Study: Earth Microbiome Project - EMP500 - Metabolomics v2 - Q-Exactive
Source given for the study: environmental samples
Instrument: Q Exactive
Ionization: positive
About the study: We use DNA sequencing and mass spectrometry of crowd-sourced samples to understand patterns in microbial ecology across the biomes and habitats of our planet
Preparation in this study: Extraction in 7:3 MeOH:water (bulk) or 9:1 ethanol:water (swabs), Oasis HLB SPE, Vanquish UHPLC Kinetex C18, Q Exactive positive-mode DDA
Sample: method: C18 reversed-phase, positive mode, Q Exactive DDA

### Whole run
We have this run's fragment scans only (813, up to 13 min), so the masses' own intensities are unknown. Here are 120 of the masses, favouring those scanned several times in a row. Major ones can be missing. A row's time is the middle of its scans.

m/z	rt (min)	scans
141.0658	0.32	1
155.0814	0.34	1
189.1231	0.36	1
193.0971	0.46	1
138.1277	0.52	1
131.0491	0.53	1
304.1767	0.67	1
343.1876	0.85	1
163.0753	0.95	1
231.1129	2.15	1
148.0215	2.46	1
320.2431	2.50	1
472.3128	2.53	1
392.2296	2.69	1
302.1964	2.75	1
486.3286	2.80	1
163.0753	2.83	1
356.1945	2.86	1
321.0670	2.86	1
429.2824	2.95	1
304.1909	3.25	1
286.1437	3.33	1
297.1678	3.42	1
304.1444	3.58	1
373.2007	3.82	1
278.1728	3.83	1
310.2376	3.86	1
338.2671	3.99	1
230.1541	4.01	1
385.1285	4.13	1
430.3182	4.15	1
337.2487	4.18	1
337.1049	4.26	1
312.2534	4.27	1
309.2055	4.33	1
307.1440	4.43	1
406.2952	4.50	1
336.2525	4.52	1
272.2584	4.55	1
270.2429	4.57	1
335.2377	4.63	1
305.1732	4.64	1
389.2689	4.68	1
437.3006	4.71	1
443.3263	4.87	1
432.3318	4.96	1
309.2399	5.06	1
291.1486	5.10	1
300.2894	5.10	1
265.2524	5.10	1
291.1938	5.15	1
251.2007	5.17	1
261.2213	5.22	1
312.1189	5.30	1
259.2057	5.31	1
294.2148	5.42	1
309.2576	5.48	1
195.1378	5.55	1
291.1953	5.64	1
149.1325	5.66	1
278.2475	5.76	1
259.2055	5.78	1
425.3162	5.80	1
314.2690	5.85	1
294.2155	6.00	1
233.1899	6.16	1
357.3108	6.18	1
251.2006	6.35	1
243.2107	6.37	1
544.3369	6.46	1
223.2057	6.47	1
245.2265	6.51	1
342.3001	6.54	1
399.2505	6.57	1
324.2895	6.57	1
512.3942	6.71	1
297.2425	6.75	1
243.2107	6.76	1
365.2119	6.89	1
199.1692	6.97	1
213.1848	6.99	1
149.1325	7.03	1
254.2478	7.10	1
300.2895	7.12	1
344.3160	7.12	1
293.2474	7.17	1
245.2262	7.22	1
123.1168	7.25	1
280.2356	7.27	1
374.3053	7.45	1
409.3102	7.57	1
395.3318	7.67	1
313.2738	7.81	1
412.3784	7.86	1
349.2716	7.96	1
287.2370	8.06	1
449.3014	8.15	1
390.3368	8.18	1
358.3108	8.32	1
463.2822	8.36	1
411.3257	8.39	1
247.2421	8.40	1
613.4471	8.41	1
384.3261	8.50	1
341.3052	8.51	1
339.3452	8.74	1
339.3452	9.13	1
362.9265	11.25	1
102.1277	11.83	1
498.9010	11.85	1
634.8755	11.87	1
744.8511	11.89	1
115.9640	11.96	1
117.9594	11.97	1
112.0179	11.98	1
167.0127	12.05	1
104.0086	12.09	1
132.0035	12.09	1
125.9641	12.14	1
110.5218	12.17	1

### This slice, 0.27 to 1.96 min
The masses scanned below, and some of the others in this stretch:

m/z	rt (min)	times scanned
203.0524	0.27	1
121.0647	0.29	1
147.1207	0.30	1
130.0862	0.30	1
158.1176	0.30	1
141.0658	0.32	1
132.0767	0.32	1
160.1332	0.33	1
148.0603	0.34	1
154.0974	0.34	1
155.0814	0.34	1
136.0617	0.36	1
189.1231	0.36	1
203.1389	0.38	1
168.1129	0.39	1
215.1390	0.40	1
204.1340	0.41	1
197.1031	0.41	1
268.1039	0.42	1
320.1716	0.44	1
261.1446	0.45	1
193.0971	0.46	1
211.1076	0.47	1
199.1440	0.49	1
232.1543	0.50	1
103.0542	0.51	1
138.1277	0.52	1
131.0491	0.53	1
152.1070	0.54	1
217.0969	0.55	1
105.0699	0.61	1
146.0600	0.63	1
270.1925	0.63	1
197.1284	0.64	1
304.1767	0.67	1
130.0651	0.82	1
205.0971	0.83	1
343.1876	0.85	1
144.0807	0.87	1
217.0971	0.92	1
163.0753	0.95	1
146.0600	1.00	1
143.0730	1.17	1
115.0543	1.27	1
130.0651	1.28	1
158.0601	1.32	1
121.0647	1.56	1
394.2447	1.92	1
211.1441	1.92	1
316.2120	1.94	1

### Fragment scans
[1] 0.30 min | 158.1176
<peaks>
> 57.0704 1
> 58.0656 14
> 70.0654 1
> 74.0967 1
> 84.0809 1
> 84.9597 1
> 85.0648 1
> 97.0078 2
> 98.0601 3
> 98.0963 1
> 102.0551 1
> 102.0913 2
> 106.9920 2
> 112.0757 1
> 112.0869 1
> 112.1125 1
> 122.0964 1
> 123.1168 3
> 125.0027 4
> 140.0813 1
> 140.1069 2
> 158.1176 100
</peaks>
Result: Composition C8H16NO2+; not identified further. (p = 0.99).
Peak formulas, by exact mass: 57.0704 = C4H9+ | 58.0656 = C3H8N+ | 70.0654 = C4H8N+ (C4H8O2 lost) | 74.0967 = C4H12N+ (C4H4O2 lost) | 84.0809 = C5H10N+ (C3H6O2 lost) | 85.0648 = C5H9O+ (C3H7NO lost) | 98.0601 = C5H8NO+ (C3H8O lost) | 98.0963 = C6H12N+ (C2H4O2 lost) | 102.0551 = C4H8NO2+ (C4H8 lost) | 102.0913 = C5H12NO+ (C3H4O lost) | 112.0757 = C6H10NO+ (C2H6O lost) | 112.1125 = C7H14N+ (CH2O2 lost) | 122.0964 = C8H12N+ (2 H2O lost) | 140.1069 = C8H14NO+ (H2O lost) | 158.1176 = C8H16NO2+ (precursor)

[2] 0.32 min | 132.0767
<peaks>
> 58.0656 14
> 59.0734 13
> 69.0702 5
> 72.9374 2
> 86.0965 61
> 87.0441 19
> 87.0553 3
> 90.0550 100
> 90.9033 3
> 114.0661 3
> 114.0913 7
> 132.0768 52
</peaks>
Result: [M+H]+ of C4H9N3O2: Creatine, CN(CC(=O)O)C(=N)N. (p = 0.92). Likely class: Carboxylic acids and derivatives.
Peak formulas, by exact mass: 58.0656 = C3H8N+ (CH2N2O2 lost) | 90.0550 = C3H8NO2+ (CH2N2 lost) | 132.0768 = C4H10N3O2+ (precursor)
Possible structures for C4H9N3O2 [M+H]+ (probability): Creatine, CN(CC(=O)O)C(=N)N, p=92% | none of these, p=8%

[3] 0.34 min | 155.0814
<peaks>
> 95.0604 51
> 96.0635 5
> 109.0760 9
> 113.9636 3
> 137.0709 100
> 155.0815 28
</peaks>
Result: C7H11N2O2+; most likely C7H10N2O2 as [M+H]+. No structure assigned. (p = 0.97).
Peak formulas, by exact mass: 95.0604 = C5H7N2+ (C2H4O2 lost) | 109.0760 = C6H9N2+ (CH2O2 lost) | 137.0709 = C7H9N2O+ (H2O lost) | 155.0815 = C7H11N2O2+ (precursor)

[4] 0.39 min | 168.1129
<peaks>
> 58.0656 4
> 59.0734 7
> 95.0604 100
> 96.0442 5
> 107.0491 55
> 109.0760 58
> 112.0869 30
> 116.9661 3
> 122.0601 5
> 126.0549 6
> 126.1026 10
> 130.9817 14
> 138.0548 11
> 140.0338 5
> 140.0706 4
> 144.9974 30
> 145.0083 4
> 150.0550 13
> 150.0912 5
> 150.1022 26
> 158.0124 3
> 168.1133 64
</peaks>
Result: C8H14N3O+; most likely C8H13N3O as [M+H]+. No structure assigned. (p = 0.97).
Peak formulas, by exact mass: 58.0656 = C3H8N+ | 95.0604 = C5H7N2+ (C3H7NO lost) | 96.0442 = C5H6NO+ (C3H8N2 lost) | 107.0491 = C7H7O+ (CH7N3 lost) | 109.0760 = C6H9N2+ (C2H5NO lost) | 112.0869 = C5H10N3+ (C3H4O lost) | 122.0601 = C7H8NO+ (CH6N2 lost) | 126.1026 = C6H12N3+ (C2H2O lost) | 150.1022 = C8H12N3+ (H2O lost) | 168.1133 = C8H14N3O+ (precursor)
Possible structures for C8H13N3O [M+H]+ (probability): N-[2-(1H-imidazol-5-yl)ethyl]propanamide, CCC(=O)NCCc1cnc[nH]1 (in silico), p=11% | none of these, p=89%

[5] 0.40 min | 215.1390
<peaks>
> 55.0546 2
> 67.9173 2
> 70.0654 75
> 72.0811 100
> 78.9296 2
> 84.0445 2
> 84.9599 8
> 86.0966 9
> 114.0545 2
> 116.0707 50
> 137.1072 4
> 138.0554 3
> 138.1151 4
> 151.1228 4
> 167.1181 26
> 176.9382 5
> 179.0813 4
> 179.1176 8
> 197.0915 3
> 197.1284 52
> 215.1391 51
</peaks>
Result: [M+H]+ of C10H18N2O3; a weak lead is Valylproline, CC(C)C(N)C(=O)N1CCCC1C(=O)O or something close to it. (p = 0.56). Likely class: Carboxylic acids and derivatives.
Peak formulas, by exact mass: 70.0654 = C4H8N+ | 72.0811 = C4H10N+ | 86.0966 = C5H12N+ | 116.0707 = C5H10NO2+ (C5H9NO lost) | 137.1072 = C8H13N2+ (C2H6O3 lost) | 167.1181 = C9H15N2O+ (CH4O2 lost) | 179.1176 = C10H15N2O+ (2 H2O lost) | 197.1284 = C10H17N2O2+ (H2O lost) | 215.1391 = C10H19N2O3+ (precursor)
Possible structures for C10H18N2O3 [M+H]+ (probability): Valylproline, CC(C)C(N)C(=O)N1CCCC1C(=O)O, p=10% | none of these, p=90%

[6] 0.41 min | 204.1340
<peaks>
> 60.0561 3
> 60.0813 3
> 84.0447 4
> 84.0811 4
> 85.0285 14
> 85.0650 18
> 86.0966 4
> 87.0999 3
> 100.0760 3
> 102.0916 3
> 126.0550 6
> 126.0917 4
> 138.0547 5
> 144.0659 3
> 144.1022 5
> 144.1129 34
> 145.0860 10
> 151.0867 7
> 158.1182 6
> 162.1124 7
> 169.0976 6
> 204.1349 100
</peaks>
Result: Ion formula probably C8H18N3O3+. (p = 0.80).
Peak formulas, by exact mass: 60.0813 = C3H10N+ | 84.0447 = C4H6NO+ | 84.0811 = C5H10N+ | 85.0285 = C4H5O2+ | 85.0650 = C5H9O+ | 86.0966 = C5H12N+ | 100.0760 = C5H10NO+ | 102.0916 = C5H12NO+ | 126.0550 = C6H8NO2+ | 126.0917 = C7H12NO+ (CH6N2O2 lost) | 144.0659 = C6H10NO3+ (C2H8N2 lost) | 144.1022 = C7H14NO2+ (CH4N2O lost) | 144.1129 = C6H14N3O+ (C2H4O2 lost) | 145.0860 = C7H13O3+ (CH5N3 lost) | 151.0867 = C8H11N2O+ (2 H2O + NH3 lost) | 162.1124 = C7H16NO3+ (CH2N2 lost) | 169.0976 = C8H13N2O2+ (H2O + NH3 lost) | 204.1349 = C8H18N3O3+ (precursor)

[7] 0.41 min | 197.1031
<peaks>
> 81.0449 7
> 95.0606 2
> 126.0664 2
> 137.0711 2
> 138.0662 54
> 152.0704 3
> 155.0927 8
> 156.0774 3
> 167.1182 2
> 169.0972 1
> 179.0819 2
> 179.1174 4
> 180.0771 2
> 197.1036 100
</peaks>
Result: C8H13N4O2+; most likely C8H12N4O2 as [M+H]+. No structure assigned. (p = 0.97). Likely class: Diazines.
Peak formulas, by exact mass: 81.0449 = C4H5N2+ | 95.0606 = C5H7N2+ | 138.0662 = C6H8N3O+ (C2H5NO lost) | 155.0927 = C6H11N4O+ (C2H2O lost) | 156.0774 = C6H10N3O2+ (C2H3N lost) | 197.1036 = C8H13N4O2+ (precursor)
Possible structures for C8H12N4O2 [M+H]+ (probability): N-[(4-amino-2-methoxypyrimidin-5-yl)methyl]acetamide, COc1ncc(CNC(C)=O)c(N)n1, p=20% | none of these, p=80%

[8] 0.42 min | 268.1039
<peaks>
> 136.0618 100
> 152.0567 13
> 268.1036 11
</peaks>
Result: Likely Adenosine, Nc1ncnc2c1ncn2C1OC(CO)C(O)C1O or a close isomer (C10H13N5O4, [M+H]+). (p = 0.83).
Peak formulas, by exact mass: 136.0618 = C5H6N5+ | 152.0567 = C5H6N5O+ | 268.1036 = C10H14N5O4+ (precursor)
Possible structures for C10H13N5O4 [M+H]+ (probability): Adenosine, Nc1ncnc2c1ncn2C1OC(CO)C(O)C1O, p=41% | none of these, p=59%

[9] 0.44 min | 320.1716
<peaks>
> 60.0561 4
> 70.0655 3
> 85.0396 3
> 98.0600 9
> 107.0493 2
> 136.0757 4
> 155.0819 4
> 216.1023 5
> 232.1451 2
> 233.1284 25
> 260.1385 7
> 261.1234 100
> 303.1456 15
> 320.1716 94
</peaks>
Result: [M+H]+ of C15H21N5O3; a weak lead is N=C(N)NCCCC1NC(=O)C(Cc2ccc(O)cc2)NC1=O or something close to it. (p = 0.66).
Peak formulas, by exact mass: 98.0600 = C5H8NO+ | 136.0757 = C8H10NO+ | 216.1023 = C13H14NO2+ | 233.1284 = C13H17N2O2+ (C2H5N3O lost) | 260.1385 = C14H18N3O2+ (CH4N2O lost) | 261.1234 = C14H17N2O3+ (CH5N3 lost) | 303.1456 = C15H19N4O3+ (NH3 lost) | 320.1716 = C15H22N5O3+ (precursor)

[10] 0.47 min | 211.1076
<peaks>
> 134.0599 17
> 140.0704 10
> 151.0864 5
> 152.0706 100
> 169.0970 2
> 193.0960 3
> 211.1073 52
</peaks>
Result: [M+H]+ of C10H14N2O3; best candidate, uncertain: CC(=O)NCc1c(CO)cnc(C)c1O. (p = 0.64). Likely class: Pyridines and derivatives.
Peak formulas, by exact mass: 134.0599 = C8H8NO+ (C2H7NO2 lost) | 140.0704 = C7H10NO2+ (C3H5NO lost) | 151.0864 = C8H11N2O+ (C2H4O2 lost) | 152.0706 = C8H10NO2+ (C2H5NO lost) | 211.1073 = C10H15N2O3+ (precursor)
Possible structures for C10H14N2O3 [M+H]+ (probability): CC(=O)NCc1c(CO)cnc(C)c1O, p=64% | CC(=O)NCc1c(C)cc(C)n(O)c1=O, p=4% | CC(=O)OCc1cnc(C)c(O)c1CN, p=4% | none of these, p=28%

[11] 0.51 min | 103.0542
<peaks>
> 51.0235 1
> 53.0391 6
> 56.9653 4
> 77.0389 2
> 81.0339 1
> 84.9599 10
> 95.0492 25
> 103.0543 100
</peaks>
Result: Composition C8H7+; not identified further. Another ion of the same compound would help confirm this.

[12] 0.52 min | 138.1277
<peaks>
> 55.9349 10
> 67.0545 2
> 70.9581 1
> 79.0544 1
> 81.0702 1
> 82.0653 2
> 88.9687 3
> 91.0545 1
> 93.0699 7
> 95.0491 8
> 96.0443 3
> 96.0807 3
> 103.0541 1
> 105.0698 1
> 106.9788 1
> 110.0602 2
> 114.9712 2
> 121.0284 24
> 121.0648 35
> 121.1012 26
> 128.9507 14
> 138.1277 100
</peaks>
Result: Composition C9H16N+; not identified further.

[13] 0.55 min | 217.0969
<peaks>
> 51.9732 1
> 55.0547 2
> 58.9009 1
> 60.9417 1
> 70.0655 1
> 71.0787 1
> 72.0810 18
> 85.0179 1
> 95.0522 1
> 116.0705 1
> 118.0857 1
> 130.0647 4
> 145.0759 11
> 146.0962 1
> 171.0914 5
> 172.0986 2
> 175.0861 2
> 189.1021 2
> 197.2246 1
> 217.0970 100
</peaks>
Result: Ion formula probably C12H13N2O2+. (p = 0.56).
Peak formulas, by exact mass: 55.0547 = C4H7+ | 70.0655 = C4H8N+ | 130.0647 = C9H8N+ (C3H5NO2 lost) | 145.0759 = C9H9N2+ (C3H4O2 lost) | 146.0962 = C10H12N+ (C2HNO2 lost) | 171.0914 = C11H11N2+ (CH2O2 lost) | 172.0986 = C11H12N2+• | 175.0861 = C10H11N2O+ (C2H2O lost) | 189.1021 = C11H13N2O+ (CO lost) | 217.0970 = C12H13N2O2+ (precursor)

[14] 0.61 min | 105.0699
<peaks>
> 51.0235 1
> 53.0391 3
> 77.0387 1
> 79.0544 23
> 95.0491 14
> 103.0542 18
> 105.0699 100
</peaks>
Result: Composition C8H9+; not identified further.

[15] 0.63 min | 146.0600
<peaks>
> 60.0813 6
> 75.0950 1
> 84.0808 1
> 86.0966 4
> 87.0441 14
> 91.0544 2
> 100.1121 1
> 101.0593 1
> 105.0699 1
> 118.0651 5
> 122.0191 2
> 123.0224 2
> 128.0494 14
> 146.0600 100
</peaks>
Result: Composition C9H8NO+; not identified further.

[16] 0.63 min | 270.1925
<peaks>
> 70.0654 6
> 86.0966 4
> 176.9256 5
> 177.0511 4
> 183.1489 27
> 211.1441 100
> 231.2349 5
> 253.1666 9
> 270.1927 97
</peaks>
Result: [M+H]+ of C12H23N5O2; a weak lead is cyclo(L-Leu-Arg), CC(C)CC1NC(=O)C(CCCNC(=N)N)NC1=O or something close to it. (p = 0.51). Likely class: Carboxylic acids and derivatives.
Peak formulas, by exact mass: 70.0654 = C4H8N+ | 86.0966 = C5H12N+ | 183.1489 = C10H19N2O+ (C2H5N3O lost) | 211.1441 = C11H19N2O2+ (CH5N3 lost) | 253.1666 = C12H21N4O2+ (NH3 lost) | 270.1927 = C12H24N5O2+ (precursor)
Possible structures for C12H23N5O2 [M+H]+ (probability): cyclo(L-Leu-Arg), CC(C)CC1NC(=O)C(CCCNC(=N)N)NC1=O, p=25% | CCC(C)C1NC(=O)C(CCCNC(=N)N)NC1=O (in silico), p=7% | none of these, p=68%

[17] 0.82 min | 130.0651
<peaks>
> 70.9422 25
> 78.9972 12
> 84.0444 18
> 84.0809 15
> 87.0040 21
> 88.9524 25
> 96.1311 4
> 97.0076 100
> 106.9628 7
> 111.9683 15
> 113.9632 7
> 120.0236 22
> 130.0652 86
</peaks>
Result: Composition C9H8N+; not identified further. A better scan would help confirm this. Some main peaks are unassigned, so the spectrum may be mixed.

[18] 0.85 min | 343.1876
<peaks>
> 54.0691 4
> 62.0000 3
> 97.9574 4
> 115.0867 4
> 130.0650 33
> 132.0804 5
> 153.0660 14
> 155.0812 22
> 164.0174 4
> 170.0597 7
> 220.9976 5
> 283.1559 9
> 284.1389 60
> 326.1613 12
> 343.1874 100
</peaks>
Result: [M+H]+ of C17H22N6O2; a weak lead is NC(N)=NCCCC1NC(=O)C(Cc2c[nH]c3ccccc23)NC1=O or something close to it. (p = 0.56). Likely class: Indoles and derivatives.
Peak formulas, by exact mass: 115.0867 = C5H11N2O+ | 130.0650 = C9H8N+ | 132.0804 = C9H10N+ | 153.0660 = C7H9N2O2+ | 155.0812 = C7H11N2O2+ | 170.0597 = C11H8NO+ | 283.1559 = C16H19N4O+ (CH4N2O lost) | 284.1389 = C16H18N3O2+ (CH5N3 lost) | 326.1613 = C17H20N5O2+ (NH3 lost) | 343.1874 = C17H23N6O2+ (precursor)

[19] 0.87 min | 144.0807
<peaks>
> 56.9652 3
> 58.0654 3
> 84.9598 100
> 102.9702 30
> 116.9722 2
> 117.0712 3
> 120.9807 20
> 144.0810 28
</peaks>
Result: Ion formula probably C10H10N+. Possibly formed in the source. Some main peaks are unassigned, so the spectrum may be mixed.

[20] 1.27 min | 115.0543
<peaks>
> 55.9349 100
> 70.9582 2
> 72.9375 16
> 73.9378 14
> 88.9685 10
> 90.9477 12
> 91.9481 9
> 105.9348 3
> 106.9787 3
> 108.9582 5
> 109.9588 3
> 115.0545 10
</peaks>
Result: Reads as inorganic or metal-containing ion. (p = 0.80)

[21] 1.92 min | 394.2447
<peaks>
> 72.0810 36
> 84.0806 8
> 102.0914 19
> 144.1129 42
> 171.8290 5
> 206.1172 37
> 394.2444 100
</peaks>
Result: Ranked ion formulas (unconfirmed): C19H32N5O4+, score 0.54. Top candidate: [M+H]+ of C19H31N5O4. Under C19H32N5O4+: assigned ions: 206.1172 C12H16NO2+, 144.1129 C6H14N3O+, 102.0914 C5H12NO+, 84.0806 C5H10N+, 72.0810 C4H10N+.

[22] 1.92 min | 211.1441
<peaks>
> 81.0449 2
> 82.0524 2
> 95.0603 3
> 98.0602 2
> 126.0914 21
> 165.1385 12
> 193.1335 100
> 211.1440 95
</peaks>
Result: [M+H]+ of C11H18N2O2; best candidate, uncertain: 8-(1H-imidazol-5-yl)octanoic acid, O=C(O)CCCCCCCc1cnc[nH]1. (p = 0.52).
Peak formulas, by exact mass: 126.0914 = C7H12NO+ (C4H7NO lost) | 165.1385 = C10H17N2+ (CH2O2 lost) | 193.1335 = C11H17N2O+ (H2O lost) | 211.1440 = C11H19N2O2+ (precursor)
Possible structures for C11H18N2O2 [M+H]+ (probability): 8-(1H-imidazol-5-yl)octanoic acid, O=C(O)CCCCCCCc1cnc[nH]1, p=52% | none of these, p=48%

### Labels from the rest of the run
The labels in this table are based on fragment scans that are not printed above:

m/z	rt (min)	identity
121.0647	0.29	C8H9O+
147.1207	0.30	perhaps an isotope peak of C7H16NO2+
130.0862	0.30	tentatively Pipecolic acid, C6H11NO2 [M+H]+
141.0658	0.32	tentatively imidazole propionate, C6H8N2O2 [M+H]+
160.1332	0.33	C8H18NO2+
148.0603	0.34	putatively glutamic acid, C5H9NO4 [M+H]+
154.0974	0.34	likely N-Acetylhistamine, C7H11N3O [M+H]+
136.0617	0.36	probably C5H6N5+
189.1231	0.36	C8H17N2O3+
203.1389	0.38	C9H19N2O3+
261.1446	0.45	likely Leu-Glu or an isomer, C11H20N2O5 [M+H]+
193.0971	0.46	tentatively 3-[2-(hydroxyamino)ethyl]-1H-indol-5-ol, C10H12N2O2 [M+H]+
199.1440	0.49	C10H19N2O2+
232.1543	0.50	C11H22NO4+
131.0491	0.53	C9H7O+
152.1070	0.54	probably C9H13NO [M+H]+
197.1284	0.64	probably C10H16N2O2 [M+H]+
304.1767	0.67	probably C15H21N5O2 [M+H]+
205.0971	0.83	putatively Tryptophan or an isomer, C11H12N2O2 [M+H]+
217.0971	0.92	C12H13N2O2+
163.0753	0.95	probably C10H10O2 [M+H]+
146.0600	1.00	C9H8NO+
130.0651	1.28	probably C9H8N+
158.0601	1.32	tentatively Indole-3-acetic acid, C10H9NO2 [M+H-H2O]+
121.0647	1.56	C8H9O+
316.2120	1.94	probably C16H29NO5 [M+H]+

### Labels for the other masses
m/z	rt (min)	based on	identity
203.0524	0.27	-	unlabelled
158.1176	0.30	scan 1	C8H16NO2+
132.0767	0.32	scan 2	Creatine, C4H9N3O2 [M+H]+
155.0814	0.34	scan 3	probably C7H10N2O2 [M+H]+
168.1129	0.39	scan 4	probably C8H13N3O [M+H]+
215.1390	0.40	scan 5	tentatively Valylproline or an isomer, C10H18N2O3 [M+H]+
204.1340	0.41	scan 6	tentatively C8H18N3O3+
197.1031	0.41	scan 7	probably C8H12N4O2 [M+H]+
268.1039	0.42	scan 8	likely Adenosine or an isomer, C10H13N5O4 [M+H]+
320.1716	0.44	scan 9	tentatively N=C(N)NCCCC1NC(=O)C(Cc2ccc(O)cc2)NC1=O or an isomer, C15H21N5O3 [M+H]+
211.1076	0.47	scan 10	tentatively CC(=O)NCc1c(CO)cnc(C)c1O, C10H14N2O3 [M+H]+
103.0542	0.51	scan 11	probably C8H7+
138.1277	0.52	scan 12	probably C9H16N+
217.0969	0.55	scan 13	tentatively C12H13N2O2+
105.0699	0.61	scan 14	probably C8H9+
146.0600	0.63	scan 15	probably C9H8NO+
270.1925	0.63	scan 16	tentatively cyclo(L-Leu-Arg) or an isomer, C12H23N5O2 [M+H]+
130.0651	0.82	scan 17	probably C9H8N+ (the spectrum may be mixed)
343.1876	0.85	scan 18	tentatively NC(N)=NCCCC1NC(=O)C(Cc2c[nH]c3ccccc23)NC1=O or an isomer, C17H22N6O2 [M+H]+
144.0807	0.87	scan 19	tentatively C10H10N+ (the spectrum may be mixed)
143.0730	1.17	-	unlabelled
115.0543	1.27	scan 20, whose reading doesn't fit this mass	unlabelled
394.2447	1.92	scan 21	unlabelled
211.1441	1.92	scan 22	tentatively 8-(1H-imidazol-5-yl)octanoic acid, C11H18N2O2 [M+H]+